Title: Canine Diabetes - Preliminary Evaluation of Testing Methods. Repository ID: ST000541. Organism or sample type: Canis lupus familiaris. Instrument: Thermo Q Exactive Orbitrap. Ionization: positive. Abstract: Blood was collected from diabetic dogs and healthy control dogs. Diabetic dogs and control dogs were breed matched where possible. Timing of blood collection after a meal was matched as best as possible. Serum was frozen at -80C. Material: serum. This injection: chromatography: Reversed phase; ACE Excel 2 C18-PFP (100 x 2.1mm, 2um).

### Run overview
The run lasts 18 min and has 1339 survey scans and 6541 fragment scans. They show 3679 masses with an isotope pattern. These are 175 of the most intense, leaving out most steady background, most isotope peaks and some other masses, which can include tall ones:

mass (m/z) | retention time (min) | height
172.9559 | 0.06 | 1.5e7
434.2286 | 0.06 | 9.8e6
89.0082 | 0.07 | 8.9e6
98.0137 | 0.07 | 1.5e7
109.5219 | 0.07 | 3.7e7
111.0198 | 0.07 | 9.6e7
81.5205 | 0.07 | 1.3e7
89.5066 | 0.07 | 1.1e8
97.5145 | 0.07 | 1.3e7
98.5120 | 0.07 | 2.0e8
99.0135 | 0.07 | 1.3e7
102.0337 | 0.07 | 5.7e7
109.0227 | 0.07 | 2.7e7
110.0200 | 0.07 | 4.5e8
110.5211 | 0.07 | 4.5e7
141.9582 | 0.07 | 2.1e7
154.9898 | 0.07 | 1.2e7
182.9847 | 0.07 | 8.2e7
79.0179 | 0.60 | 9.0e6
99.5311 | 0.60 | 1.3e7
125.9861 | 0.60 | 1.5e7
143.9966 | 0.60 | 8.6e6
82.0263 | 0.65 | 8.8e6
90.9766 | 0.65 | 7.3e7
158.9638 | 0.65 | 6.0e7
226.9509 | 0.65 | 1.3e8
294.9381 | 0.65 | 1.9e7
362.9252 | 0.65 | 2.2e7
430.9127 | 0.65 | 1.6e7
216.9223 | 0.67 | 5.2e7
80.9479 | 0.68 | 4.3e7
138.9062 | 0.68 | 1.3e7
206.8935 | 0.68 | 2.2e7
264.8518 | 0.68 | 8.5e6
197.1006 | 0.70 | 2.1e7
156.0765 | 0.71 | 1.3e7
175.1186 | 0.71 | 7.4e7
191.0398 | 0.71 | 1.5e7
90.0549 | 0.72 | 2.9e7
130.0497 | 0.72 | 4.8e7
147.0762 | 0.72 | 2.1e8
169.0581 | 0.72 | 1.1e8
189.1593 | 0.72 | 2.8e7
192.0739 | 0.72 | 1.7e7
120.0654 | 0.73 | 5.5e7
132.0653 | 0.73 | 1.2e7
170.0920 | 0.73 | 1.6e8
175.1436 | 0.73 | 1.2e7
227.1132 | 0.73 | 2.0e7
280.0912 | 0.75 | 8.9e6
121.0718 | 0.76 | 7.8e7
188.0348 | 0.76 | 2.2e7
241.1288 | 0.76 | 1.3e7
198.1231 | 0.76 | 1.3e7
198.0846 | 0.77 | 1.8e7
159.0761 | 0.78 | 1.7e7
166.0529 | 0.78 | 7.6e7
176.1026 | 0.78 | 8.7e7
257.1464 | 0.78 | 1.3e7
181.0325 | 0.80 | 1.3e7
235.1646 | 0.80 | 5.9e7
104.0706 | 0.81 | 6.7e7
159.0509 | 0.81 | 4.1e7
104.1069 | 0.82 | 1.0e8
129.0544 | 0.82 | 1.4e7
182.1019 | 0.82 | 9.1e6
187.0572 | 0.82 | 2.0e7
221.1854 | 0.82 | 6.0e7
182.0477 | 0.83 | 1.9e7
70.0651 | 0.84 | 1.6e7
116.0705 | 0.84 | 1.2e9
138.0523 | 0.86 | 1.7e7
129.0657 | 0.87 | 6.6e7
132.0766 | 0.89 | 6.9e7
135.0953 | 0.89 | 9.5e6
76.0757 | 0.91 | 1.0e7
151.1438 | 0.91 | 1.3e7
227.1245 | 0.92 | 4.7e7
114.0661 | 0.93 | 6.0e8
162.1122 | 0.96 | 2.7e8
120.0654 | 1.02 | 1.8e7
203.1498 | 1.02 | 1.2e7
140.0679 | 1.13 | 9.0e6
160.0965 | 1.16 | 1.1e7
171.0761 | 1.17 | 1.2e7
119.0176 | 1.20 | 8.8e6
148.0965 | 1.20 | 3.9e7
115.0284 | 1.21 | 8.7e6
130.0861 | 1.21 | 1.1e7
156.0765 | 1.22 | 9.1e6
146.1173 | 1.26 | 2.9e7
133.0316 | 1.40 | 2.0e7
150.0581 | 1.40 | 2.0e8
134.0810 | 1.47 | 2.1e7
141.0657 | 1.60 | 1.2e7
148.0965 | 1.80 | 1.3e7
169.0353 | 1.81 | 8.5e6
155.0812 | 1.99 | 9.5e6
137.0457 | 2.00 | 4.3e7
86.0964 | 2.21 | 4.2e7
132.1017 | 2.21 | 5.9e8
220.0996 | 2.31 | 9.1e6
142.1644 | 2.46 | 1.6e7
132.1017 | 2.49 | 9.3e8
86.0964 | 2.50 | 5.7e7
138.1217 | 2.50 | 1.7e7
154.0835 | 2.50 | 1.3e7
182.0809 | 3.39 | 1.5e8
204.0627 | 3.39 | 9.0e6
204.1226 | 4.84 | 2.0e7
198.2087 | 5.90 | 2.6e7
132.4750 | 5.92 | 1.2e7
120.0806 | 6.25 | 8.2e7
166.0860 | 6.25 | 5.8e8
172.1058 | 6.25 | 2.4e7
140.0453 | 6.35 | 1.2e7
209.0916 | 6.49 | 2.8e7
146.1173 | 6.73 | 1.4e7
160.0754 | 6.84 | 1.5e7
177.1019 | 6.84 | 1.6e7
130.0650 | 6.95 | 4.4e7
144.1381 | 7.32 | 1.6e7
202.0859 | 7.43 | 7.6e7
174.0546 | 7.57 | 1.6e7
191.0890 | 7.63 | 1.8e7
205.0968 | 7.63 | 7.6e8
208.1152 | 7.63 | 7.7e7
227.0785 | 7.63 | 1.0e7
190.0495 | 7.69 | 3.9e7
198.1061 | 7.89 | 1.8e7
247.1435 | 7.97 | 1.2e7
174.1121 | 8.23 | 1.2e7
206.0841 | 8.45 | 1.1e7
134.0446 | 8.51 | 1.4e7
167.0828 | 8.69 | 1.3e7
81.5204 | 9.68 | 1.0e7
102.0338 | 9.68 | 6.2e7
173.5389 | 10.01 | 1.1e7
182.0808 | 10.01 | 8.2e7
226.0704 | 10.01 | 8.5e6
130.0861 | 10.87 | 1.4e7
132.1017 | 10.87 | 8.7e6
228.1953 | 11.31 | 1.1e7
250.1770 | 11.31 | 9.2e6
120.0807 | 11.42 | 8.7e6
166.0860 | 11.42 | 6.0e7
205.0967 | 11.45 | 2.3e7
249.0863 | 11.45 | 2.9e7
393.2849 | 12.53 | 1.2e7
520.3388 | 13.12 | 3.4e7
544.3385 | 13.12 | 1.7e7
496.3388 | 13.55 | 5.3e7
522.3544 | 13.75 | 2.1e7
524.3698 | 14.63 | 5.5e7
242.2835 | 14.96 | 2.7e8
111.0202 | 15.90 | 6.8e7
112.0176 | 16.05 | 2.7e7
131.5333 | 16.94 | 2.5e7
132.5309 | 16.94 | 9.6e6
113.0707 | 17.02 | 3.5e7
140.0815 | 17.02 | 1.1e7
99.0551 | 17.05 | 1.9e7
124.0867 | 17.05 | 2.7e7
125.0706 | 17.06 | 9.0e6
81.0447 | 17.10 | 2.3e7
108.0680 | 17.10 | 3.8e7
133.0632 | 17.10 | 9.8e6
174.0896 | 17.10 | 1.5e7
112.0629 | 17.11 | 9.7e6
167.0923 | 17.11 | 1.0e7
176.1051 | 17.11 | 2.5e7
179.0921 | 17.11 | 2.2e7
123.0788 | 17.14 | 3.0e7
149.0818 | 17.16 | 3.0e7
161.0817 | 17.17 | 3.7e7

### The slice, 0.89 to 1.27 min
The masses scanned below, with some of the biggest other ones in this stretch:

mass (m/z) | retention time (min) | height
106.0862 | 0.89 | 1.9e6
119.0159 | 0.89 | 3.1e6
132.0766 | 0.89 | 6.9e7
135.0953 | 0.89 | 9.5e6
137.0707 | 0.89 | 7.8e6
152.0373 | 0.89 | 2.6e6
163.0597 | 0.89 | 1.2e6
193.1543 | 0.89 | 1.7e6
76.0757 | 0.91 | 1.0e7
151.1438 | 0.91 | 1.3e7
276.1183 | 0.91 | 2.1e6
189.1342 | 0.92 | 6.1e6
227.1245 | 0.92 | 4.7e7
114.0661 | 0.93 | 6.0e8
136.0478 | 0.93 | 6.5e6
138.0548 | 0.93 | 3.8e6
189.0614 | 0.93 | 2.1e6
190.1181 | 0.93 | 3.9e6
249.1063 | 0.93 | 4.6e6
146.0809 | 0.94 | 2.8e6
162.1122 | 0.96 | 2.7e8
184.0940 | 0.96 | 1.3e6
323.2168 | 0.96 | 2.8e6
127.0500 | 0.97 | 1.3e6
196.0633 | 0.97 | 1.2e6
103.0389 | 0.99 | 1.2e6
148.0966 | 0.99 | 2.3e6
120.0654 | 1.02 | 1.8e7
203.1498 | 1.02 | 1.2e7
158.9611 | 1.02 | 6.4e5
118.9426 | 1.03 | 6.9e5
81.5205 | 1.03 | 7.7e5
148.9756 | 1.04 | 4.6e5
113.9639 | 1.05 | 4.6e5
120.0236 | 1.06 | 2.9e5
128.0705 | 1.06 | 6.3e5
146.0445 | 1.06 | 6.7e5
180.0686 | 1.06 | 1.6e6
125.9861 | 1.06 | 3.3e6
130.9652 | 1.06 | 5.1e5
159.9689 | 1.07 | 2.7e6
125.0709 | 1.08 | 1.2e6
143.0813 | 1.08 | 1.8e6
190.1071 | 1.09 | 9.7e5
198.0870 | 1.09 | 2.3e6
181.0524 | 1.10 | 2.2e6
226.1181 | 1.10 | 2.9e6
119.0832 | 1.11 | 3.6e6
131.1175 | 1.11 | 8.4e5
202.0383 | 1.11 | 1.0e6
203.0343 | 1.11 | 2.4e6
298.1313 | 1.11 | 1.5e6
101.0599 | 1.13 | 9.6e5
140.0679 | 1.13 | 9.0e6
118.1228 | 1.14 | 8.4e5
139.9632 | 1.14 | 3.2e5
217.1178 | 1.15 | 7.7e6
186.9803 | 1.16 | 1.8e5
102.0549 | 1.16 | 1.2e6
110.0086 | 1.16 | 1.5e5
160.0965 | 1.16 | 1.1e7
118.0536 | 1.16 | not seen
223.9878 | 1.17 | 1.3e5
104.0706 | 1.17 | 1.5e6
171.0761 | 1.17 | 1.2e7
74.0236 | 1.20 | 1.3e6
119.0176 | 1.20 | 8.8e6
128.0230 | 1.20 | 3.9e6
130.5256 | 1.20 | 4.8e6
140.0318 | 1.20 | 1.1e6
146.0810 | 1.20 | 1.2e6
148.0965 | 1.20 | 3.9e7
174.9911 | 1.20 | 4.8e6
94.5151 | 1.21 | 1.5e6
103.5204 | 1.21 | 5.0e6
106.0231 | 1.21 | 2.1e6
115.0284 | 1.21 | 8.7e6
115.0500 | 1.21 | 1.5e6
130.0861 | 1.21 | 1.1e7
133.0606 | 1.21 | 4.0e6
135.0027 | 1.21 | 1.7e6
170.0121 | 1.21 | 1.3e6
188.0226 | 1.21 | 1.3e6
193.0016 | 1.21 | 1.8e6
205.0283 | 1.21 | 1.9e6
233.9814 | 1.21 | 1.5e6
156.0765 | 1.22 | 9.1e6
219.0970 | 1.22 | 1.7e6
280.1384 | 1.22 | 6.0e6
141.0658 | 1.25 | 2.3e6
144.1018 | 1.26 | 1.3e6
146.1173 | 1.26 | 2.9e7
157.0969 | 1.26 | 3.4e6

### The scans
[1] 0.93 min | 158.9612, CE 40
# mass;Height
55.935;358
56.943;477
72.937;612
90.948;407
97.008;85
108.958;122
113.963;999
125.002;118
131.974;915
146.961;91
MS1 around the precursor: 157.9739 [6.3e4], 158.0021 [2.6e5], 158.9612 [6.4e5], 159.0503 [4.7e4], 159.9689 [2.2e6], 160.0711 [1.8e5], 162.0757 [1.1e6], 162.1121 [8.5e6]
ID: Reads as inorganic or metal-containing ion. Estimated probability 0.80.

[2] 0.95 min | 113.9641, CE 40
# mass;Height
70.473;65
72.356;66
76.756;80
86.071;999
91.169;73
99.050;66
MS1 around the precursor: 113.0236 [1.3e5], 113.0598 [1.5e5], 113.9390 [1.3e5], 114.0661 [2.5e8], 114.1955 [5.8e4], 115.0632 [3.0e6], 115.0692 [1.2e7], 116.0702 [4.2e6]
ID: Reads as iron adduct ion (FeC2H4NO+). A better scan would help confirm this. Estimated probability 0.95. The spectrum may be mixed.

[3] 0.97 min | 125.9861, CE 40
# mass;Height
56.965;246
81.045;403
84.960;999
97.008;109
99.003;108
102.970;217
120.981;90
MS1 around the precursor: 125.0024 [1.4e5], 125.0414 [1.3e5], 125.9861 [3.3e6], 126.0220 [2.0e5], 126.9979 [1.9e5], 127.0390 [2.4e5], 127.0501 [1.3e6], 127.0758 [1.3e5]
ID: Reads as inorganic or metal-containing ion. Estimated probability 0.80.

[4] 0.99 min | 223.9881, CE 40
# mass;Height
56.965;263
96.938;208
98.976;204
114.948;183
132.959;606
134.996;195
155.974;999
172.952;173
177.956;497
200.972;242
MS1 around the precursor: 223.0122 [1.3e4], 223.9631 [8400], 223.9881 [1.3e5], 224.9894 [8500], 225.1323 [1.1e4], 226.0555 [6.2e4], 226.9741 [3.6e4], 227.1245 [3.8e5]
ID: Reads as inorganic or metal-containing ion. Estimated probability 0.65.

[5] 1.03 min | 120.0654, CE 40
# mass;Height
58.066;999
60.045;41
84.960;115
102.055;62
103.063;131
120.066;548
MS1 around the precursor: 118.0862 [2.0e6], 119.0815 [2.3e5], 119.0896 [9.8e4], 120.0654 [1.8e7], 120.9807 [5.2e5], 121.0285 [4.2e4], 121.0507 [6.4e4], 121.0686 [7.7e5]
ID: Composition C4H10NO3+; not identified further. Estimated probability 1.00. Class: Carboxylic acids and derivatives.
Possible structures for C4H9NO3 [M+H]+ (probability):
2-hydroxy-N,N-dimethyl-2-oxoethanamine oxide, C[N+](C)([O-])CC(=O)O (in silico) (0.07)
2-[hydroxy(methyl)amino]propanoic acid, CC(C(=O)O)N(C)O (in silico) (0.04)
none of these (0.89)
Fragment ions:
58.066 C3H8N+
60.045 C2H6NO+
102.055 C4H8NO2+
120.066 C4H10NO3+ precursor

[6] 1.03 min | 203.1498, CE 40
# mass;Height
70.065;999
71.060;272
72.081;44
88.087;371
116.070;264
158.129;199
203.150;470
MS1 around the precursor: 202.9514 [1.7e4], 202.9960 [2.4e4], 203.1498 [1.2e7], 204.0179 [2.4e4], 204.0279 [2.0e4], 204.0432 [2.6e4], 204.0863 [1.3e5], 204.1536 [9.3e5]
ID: [M+H]+ of C8H18N4O2; best candidate, uncertain: Symmetric dimethylarginine, CN=C(NC)NCCCC(N)C(=O)O. Estimated probability 0.52. Class: Carboxylic acids and derivatives.
Possible structures for C8H18N4O2 [M+H]+ (probability):
Symmetric dimethylarginine, CN=C(NC)NCCCC(N)C(=O)O (0.52)
N,N-dimethylarginine, [H]N=C(NCCCC(N)C(=O)O)N(C)C (0.12)
none of these (0.36)
Fragment ions:
70.065 C4H8N+
71.060 C3H7N2+
72.081 C4H10N+
88.087 C3H10N3+
116.070 C5H10NO2+
158.129 C7H16N3O+
203.150 C8H19N4O2+ precursor

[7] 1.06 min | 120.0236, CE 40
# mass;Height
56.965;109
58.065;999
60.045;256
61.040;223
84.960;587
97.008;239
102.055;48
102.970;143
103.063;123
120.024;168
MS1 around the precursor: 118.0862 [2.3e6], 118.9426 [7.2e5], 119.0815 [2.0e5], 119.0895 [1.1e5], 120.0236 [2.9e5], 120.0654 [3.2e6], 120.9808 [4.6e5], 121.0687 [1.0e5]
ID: Reads as inorganic or metal-containing ion. A better scan would help confirm this. Estimated probability 0.78. The spectrum may be mixed.

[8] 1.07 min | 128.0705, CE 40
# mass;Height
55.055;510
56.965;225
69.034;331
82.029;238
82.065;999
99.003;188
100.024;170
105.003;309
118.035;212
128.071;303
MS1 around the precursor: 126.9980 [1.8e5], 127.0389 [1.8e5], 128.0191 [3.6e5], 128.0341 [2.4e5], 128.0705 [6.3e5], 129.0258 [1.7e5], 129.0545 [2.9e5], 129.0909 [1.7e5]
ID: Composition C6H10NO2+; not identified further. Estimated probability 0.98.
Fragment ions:
55.055 C4H7+
69.034 C4H5O+
82.029 C4H4NO+
82.065 C5H8N+
128.071 C6H10NO2+ precursor

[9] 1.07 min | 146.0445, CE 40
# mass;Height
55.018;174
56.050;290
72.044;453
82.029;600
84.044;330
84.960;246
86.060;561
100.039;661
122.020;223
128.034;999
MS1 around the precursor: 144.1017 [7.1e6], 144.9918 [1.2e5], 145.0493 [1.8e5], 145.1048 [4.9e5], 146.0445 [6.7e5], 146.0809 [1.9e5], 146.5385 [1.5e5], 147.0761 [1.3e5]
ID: Composition C5H8NO4+; not identified further. Estimated probability 1.00.
Fragment ions:
55.018 C3H3O+
56.050 C3H6N+
72.044 C3H6NO+
82.029 C4H4NO+
84.044 C4H6NO+
100.039 C4H6NO2+
128.034 C5H6NO3+

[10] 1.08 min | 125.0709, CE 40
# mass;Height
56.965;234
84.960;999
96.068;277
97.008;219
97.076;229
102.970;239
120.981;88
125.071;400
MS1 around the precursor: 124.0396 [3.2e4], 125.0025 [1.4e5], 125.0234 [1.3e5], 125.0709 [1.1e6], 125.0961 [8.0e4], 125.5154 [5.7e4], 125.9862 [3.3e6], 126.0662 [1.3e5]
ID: Ion C6H9N2O+, likely [M+H]+ of C6H8N2O; structure open. Some main peaks are unassigned, so the spectrum may be mixed.

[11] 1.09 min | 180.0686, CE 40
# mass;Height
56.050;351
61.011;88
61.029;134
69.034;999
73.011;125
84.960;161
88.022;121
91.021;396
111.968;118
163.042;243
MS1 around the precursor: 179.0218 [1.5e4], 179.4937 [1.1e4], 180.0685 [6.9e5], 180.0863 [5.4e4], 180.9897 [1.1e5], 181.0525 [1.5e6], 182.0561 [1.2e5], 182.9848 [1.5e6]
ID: Ion C6H14NO3S+, likely [M+H]+ of C6H13NO3S; structure open. Estimated probability 0.88.
Possible structures for C6H13NO3S [M+H]+ (probability):
Fudosteine, NC(CSCCCO)C(=O)O (0.20)
Mannostatin A, CSC1C(N)C(O)C(O)C1O (0.05)
2-amino-4-(2-hydroxyethylsulfanyl)butanoic acid, NC(CCSCCO)C(=O)O (0.05)
none of these (0.70)
Fragment ions:
56.050 C3H6N+
61.011 C2H5S+
61.029 C2H5O2+
69.034 C4H5O+
73.011 C3H5S+
88.022 C3H6NS+
91.021 C3H7OS+
163.042 C6H11O3S+

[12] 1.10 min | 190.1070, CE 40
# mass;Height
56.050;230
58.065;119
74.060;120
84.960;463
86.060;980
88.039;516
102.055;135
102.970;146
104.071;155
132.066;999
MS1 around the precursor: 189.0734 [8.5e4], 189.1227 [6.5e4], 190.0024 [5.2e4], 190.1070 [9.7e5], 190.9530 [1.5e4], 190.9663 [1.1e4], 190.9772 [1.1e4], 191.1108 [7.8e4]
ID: Composition C8H16NO4+; not identified further. Estimated probability 1.00. Class: Carboxylic acids and derivatives.
Fragment ions:
56.050 C3H6N+
58.065 C3H8N+
74.060 C3H8NO+
86.060 C4H8NO+
88.039 C3H6NO2+
102.055 C4H8NO2+
104.071 C4H10NO2+
132.066 C5H10NO3+

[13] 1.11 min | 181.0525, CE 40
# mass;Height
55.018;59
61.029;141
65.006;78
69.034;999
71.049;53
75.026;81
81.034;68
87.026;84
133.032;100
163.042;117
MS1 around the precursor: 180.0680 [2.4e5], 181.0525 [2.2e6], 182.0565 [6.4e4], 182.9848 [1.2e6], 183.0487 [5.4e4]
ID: Ion C6H13O4S+, likely [M+H]+ of C6H12O4S; structure open. Estimated probability 0.85.
Possible structures for C6H12O4S [M+H]+ (probability):
C[S+]([O-])C=CC(O)C(O)CO (in silico) (0.07)
5-(hydroxymethyl)-3-methylsulfanyloxolane-2,4-diol, CSC1C(O)OC(CO)C1O (0.04)
2-(hydroxymethyl)-4-methylsulfanyloxolane-3,4-diol, CSC1(O)COC(CO)C1O (0.03)
none of these (0.86)
Fragment ions:
55.018 C3H3O+
61.029 C2H5O2+
65.006 CH5OS+
69.034 C4H5O+
71.049 C4H7O+
75.026 C3H7S+
81.034 C5H5O+
87.026 C4H7S+
133.032 C5H9O2S+
163.042 C6H11O3S+

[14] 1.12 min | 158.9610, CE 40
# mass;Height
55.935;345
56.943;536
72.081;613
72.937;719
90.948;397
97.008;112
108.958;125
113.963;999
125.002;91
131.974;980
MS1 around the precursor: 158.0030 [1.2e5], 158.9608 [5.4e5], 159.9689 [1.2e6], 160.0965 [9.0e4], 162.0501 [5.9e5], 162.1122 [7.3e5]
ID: Reads as inorganic or metal-containing ion. Estimated probability 0.80.

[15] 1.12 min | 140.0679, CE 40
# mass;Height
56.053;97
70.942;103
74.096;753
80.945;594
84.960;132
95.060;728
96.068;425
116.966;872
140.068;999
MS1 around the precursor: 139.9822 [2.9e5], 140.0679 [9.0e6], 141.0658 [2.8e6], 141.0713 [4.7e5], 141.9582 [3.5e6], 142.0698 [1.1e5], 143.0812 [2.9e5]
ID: Composition C5H11NNaO2+; not identified further. This ion alone may not settle the call. Some main peaks are unassigned, so the spectrum may be mixed.

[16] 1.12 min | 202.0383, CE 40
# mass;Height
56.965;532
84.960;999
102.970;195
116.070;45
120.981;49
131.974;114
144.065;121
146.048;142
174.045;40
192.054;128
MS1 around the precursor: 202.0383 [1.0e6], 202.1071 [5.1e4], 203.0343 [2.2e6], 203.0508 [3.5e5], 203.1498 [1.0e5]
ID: Reads as calcium adduct ion (CaC6H12NO4+). Estimated probability 0.76.

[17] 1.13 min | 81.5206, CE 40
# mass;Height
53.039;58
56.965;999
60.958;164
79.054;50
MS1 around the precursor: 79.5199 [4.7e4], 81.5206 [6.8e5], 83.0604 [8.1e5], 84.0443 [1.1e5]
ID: Formula: undetermined. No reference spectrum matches.

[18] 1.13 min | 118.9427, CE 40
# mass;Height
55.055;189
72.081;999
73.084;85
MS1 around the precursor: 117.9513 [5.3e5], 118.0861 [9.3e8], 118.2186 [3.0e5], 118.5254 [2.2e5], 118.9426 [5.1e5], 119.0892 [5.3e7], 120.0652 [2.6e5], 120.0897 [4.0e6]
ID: Reads as iron adduct ion (FeCH3O3+). A better scan would help confirm this. Estimated probability 0.95. The spectrum may be mixed.

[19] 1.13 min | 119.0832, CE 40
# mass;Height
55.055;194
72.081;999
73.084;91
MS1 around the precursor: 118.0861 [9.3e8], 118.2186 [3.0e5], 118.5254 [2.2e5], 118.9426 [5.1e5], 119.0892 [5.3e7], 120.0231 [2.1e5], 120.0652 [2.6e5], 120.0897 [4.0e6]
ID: Formula: undetermined. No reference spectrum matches. The spectrum may be mixed.

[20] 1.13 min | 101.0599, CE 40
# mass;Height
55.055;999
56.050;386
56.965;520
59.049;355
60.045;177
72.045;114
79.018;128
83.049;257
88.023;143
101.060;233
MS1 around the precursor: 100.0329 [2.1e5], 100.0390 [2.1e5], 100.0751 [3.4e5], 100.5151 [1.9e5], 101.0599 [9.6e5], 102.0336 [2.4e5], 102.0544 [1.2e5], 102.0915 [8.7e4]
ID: Ion C5H9O2+, likely [M+H]+ of C5H8O2; structure open. Estimated probability 0.93.
Possible structures for C5H8O2 [M+H]+ (probability):
5-valerolactone, O=C1CCCCO1 (0.47)
4-pentenoic acid, C=CCCC(=O)O (0.05)
Gamma-Valerolactone, CC1CCC(=O)O1 (0.05)
Glutaraldehyde, O=CCCCC=O (0.03)
none of these (0.40)
Fragment ions:
55.055 C4H7+
59.049 C3H7O+
83.049 C5H7O+
101.060 C5H9O2+ precursor

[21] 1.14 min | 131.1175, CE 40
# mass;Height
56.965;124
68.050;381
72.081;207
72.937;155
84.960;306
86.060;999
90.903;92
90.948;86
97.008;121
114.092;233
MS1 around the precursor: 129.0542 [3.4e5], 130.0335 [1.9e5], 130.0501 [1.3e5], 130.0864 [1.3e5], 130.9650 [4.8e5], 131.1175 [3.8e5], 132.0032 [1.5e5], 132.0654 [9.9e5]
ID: Ion C6H15N2O+, likely [M+H]+ of C6H14N2O; structure open. Estimated probability 0.91.
Possible structures for C6H14N2O [M+H]+ (probability):
N-acetylputrescine, CC(=O)NCCCCN (0.28)
none of these (0.72)
Fragment ions:
68.050 C4H6N+
72.081 C4H10N+
86.060 C4H8NO+
114.092 C6H12NO+

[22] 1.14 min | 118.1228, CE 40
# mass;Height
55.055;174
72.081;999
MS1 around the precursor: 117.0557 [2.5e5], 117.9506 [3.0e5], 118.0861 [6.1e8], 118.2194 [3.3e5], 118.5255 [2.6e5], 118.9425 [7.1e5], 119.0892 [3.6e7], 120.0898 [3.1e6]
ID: Ion C6H16NO+, likely [M+H]+ of C6H15NO; structure open. Estimated probability 0.75. The spectrum may be mixed.
Possible structures for C6H15NO [M+H]+ (probability):
N,N-Diethylethanolamine, CCN(CC)CCO (0.16)
1-ethoxypropan-2-yl(methanidyl)azanium, [CH2-][NH2+]C(C)COCC (0.07)
none of these (0.77)
Fragment ions:
55.055 C4H7+
72.081 C4H10N+

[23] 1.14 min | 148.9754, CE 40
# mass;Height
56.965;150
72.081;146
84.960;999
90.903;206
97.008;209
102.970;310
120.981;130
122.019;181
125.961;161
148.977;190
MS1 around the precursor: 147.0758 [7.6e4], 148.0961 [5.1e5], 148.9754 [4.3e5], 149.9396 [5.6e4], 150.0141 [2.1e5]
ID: Reads as inorganic or metal-containing ion. Estimated probability 0.80.

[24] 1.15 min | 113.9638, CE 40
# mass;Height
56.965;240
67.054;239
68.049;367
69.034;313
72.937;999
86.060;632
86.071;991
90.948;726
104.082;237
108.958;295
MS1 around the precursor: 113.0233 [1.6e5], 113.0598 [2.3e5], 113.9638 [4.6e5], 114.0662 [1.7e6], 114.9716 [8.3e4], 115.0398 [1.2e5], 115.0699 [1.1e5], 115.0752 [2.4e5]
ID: Reads as iron adduct ion (FeC2H4NO+). Estimated probability 0.97. The spectrum may be mixed.

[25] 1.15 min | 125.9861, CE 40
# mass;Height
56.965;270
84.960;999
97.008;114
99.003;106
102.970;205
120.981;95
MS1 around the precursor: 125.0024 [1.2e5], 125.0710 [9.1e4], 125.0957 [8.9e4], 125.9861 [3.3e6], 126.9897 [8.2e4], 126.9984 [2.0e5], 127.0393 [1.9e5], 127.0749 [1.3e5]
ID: Reads as inorganic or metal-containing ion. Estimated probability 0.80.

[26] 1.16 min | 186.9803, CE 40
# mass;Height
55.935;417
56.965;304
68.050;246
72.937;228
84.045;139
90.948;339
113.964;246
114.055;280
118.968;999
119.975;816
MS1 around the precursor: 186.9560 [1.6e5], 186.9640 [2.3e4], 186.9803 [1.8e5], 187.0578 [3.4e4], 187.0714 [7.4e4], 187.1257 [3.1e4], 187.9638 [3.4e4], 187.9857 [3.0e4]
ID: Reads as inorganic or metal-containing ion. Estimated probability 0.80. The spectrum may be mixed.

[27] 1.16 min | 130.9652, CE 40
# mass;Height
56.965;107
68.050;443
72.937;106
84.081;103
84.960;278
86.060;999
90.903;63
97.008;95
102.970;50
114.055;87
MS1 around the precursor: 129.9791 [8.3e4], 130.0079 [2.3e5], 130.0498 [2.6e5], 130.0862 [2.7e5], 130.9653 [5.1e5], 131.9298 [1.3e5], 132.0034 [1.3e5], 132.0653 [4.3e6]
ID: Precursor loses CH2O2 to 84.960, C2H2O3 to 56.965. Formula: undetermined. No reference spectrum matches.

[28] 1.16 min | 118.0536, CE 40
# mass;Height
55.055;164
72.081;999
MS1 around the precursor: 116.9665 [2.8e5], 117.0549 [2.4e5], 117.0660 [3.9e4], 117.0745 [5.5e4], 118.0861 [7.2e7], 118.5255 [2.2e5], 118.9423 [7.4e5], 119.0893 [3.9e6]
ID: Formula: undetermined. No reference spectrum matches. The spectrum may be mixed.

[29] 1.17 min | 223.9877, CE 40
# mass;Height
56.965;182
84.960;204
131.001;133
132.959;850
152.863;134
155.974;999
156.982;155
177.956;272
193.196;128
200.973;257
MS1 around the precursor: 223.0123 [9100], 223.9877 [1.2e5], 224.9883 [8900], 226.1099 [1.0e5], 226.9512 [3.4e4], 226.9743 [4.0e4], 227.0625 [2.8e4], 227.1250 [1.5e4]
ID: Reads as inorganic or metal-containing ion. Estimated probability 0.65.

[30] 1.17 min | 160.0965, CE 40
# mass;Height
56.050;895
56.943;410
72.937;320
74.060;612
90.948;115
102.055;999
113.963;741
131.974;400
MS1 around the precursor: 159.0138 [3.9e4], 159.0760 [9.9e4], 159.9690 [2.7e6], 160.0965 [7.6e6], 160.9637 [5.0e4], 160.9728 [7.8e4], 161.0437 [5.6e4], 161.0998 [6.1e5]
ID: [M+H]+ of C7H13NO3; best candidate, uncertain: 2-(4-oxopentan-2-ylamino)acetic acid, CC(=O)CC(C)NCC(=O)O. Estimated probability 0.61.
Possible structures for C7H13NO3 [M+H]+ (probability):
2-(4-oxopentan-2-ylamino)acetic acid, CC(=O)CC(C)NCC(=O)O (0.61)
2-(3-oxobutylamino)propanoic acid, CC(=O)CCNC(C)C(=O)O (0.06)
none of these (0.33)
Fragment ions:
56.050 C3H6N+
74.060 C3H8NO+
102.055 C4H8NO2+

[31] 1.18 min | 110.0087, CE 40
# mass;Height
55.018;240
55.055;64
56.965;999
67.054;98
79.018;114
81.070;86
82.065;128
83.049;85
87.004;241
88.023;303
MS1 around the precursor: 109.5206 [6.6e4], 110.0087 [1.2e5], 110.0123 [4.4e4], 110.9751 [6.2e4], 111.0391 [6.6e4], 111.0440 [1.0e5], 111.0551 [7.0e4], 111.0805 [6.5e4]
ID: Formula: undetermined. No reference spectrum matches. The spectrum may be mixed.

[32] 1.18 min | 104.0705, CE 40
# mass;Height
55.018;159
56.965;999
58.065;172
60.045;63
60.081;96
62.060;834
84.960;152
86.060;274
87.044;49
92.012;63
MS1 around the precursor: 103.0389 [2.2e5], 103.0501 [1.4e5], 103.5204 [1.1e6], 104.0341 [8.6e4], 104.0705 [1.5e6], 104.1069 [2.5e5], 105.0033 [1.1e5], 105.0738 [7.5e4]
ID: Ion C4H10NO2+, likely [M+H]+ of C4H9NO2; structure open. Estimated probability 0.73. The spectrum may be mixed.
Fragment ions:
55.018 C3H3O+
58.065 C3H8N+
60.045 C2H6NO+
60.081 C3H10N+
62.060 C2H8NO+
86.060 C4H8NO+
87.044 C4H7O2+

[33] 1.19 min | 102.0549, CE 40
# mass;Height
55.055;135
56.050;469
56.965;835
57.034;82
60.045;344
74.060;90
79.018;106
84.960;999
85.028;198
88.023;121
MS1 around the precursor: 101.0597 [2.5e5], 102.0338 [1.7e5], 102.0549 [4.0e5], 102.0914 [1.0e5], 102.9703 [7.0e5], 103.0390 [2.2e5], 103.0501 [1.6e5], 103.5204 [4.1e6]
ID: Appears at about the same time as scan 30, whose fragments include this mass, so it may be a piece formed before the scan. Going by this scan only: Composition C4H8NO2+; not identified further. May be an in-source fragment. Some main peaks are unassigned, so the spectrum may be mixed. The spectrum may be mixed.

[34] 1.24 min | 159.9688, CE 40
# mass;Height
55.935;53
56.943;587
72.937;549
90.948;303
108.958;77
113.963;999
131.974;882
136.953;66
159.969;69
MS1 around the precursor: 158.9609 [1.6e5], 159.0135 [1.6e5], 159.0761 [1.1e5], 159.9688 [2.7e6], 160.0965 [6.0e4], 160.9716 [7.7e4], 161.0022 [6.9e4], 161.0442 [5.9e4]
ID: Reads as inorganic or metal-containing ion. Estimated probability 0.80.

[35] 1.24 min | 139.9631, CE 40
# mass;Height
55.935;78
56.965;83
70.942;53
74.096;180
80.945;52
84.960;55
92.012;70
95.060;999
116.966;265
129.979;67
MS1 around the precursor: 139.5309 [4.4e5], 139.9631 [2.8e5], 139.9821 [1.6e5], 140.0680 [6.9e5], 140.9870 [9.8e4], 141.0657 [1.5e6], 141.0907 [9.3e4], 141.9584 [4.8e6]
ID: Reads as inorganic or metal-containing ion. A better scan would help confirm this. Estimated probability 0.78. The spectrum may be mixed.

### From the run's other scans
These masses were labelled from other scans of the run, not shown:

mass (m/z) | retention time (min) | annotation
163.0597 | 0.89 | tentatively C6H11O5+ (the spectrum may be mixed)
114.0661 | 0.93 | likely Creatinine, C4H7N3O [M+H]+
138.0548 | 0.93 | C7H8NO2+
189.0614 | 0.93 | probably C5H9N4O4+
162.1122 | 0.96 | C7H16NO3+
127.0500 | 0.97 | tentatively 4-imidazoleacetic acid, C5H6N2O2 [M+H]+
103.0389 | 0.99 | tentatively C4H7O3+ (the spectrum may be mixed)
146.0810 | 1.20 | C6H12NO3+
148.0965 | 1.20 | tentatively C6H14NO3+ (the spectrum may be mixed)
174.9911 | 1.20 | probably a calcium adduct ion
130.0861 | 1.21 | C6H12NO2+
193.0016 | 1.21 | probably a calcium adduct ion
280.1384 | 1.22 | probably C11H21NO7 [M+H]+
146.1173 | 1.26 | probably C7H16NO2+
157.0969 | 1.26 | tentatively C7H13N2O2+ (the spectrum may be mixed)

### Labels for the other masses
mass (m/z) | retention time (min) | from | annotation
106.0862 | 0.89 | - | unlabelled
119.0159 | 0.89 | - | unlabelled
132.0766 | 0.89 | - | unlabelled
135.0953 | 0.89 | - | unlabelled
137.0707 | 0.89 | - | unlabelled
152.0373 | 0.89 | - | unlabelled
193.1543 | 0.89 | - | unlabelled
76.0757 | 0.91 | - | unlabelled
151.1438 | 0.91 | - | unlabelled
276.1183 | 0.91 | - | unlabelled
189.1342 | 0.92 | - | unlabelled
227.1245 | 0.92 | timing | probably [2M+H]+ of the molecule that gives 114.0661 (likely Creatinine)
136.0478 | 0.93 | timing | probably [M+Na]+ of the molecule that gives 114.0661 (likely Creatinine)
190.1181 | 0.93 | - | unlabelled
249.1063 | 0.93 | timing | probably [2M+Na]+ of the molecule that gives 114.0661 (likely Creatinine)
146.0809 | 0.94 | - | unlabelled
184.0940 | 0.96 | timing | probably [M+Na]+ of the molecule that gives 162.1122 (C7H15NO3)
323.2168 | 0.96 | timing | probably [2M+H]+ of the molecule that gives 162.1122 (C7H15NO3)
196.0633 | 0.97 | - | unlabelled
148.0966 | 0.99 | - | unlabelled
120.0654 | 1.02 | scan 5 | C4H10NO3+
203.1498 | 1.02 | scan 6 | tentatively Symmetric dimethylarginine, C8H18N4O2 [M+H]+
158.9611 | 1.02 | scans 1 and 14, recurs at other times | probably an inorganic or metal-containing ion (perhaps background, or a peak's tail)
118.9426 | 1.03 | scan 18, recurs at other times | probably an iron adduct ion (perhaps background, or a peak's tail)
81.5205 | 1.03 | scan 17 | unlabelled
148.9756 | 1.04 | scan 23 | probably an inorganic or metal-containing ion
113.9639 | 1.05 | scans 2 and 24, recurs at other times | probably an iron adduct ion (perhaps background, or a peak's tail)
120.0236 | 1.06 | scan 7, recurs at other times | probably an inorganic or metal-containing ion (perhaps background, or a peak's tail)
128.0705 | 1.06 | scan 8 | C6H10NO2+
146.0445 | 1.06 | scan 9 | C5H8NO4+
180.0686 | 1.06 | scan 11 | probably C6H13NO3S [M+H]+
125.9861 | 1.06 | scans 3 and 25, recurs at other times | probably an inorganic or metal-containing ion (perhaps background, or a peak's tail)
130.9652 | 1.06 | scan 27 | unlabelled
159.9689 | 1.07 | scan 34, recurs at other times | probably an inorganic or metal-containing ion (perhaps background, or a peak's tail)
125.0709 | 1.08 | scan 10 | probably C6H8N2O [M+H]+ (the spectrum may be mixed)
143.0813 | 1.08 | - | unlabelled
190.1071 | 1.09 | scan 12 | C8H16NO4+
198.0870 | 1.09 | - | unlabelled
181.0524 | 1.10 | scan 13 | probably C6H12O4S [M+H]+
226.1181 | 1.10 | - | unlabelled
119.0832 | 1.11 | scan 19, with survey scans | probably an isotope peak of 118.0861
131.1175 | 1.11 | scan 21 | probably C6H14N2O [M+H]+
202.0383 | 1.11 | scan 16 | probably a calcium adduct ion
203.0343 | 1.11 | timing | probably [M+Na]+ of the molecule that gives 181.0524 (C6H12O4S)
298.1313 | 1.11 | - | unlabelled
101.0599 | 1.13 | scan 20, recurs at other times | probably C5H8O2 [M+H]+ (perhaps background, or a peak's tail)
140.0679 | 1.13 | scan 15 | probably C5H11NNaO2+ (the spectrum may be mixed)
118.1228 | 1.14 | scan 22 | probably C6H15NO [M+H]+ (the spectrum may be mixed)
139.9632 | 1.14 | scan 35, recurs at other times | probably an inorganic or metal-containing ion (perhaps background, or a peak's tail)
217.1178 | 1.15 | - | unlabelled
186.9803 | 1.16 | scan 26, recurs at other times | probably an inorganic or metal-containing ion (perhaps background, or a peak's tail)
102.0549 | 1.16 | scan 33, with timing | C4H8NO2+, probably an in-source fragment of the molecule that gives 160.0965 (tentatively 2-(4-oxopentan-2-ylamino)acetic acid)
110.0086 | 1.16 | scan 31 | unlabelled
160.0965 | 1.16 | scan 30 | tentatively 2-(4-oxopentan-2-ylamino)acetic acid, C7H13NO3 [M+H]+
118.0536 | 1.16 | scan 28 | unlabelled
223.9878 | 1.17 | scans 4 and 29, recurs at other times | probably an inorganic or metal-containing ion (perhaps background, or a peak's tail)
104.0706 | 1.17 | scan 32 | probably C4H9NO2 [M+H]+ (the spectrum may be mixed)
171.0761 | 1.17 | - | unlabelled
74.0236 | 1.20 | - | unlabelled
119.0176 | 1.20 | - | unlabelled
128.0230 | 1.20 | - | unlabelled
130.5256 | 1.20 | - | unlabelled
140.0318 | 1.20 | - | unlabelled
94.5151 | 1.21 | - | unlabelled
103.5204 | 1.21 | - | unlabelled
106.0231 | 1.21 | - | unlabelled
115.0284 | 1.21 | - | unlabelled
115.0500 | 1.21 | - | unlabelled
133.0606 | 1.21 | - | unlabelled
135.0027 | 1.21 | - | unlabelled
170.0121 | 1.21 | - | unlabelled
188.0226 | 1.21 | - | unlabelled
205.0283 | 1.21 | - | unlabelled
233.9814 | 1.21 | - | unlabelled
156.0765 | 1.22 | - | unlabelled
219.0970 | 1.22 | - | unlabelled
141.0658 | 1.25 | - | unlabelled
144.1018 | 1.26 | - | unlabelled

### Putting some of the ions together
- At 0.93 min, 4 masses probably come from one molecule, likely Creatinine (C4H7N3O): 114.0661 [M+H]+, 136.0478 [M+Na]+, 227.1245 [2M+H]+ and 249.1063 [2M+Na]+.
- At 0.96 min, 3 masses probably come from one molecule, C7H15NO3: 162.1122 [M+H]+, 184.0940 [M+Na]+ and 323.2168 [2M+H]+.
- At 1.10 min, 2 masses probably come from one molecule, C6H12O4S: 181.0524 [M+H]+ and 203.0343 [M+Na]+.
- At 1.16 min, 2 masses probably come from one molecule, tentatively 2-(4-oxopentan-2-ylamino)acetic acid (C7H13NO3): 160.0965 [M+H]+ and 102.0549 fragment.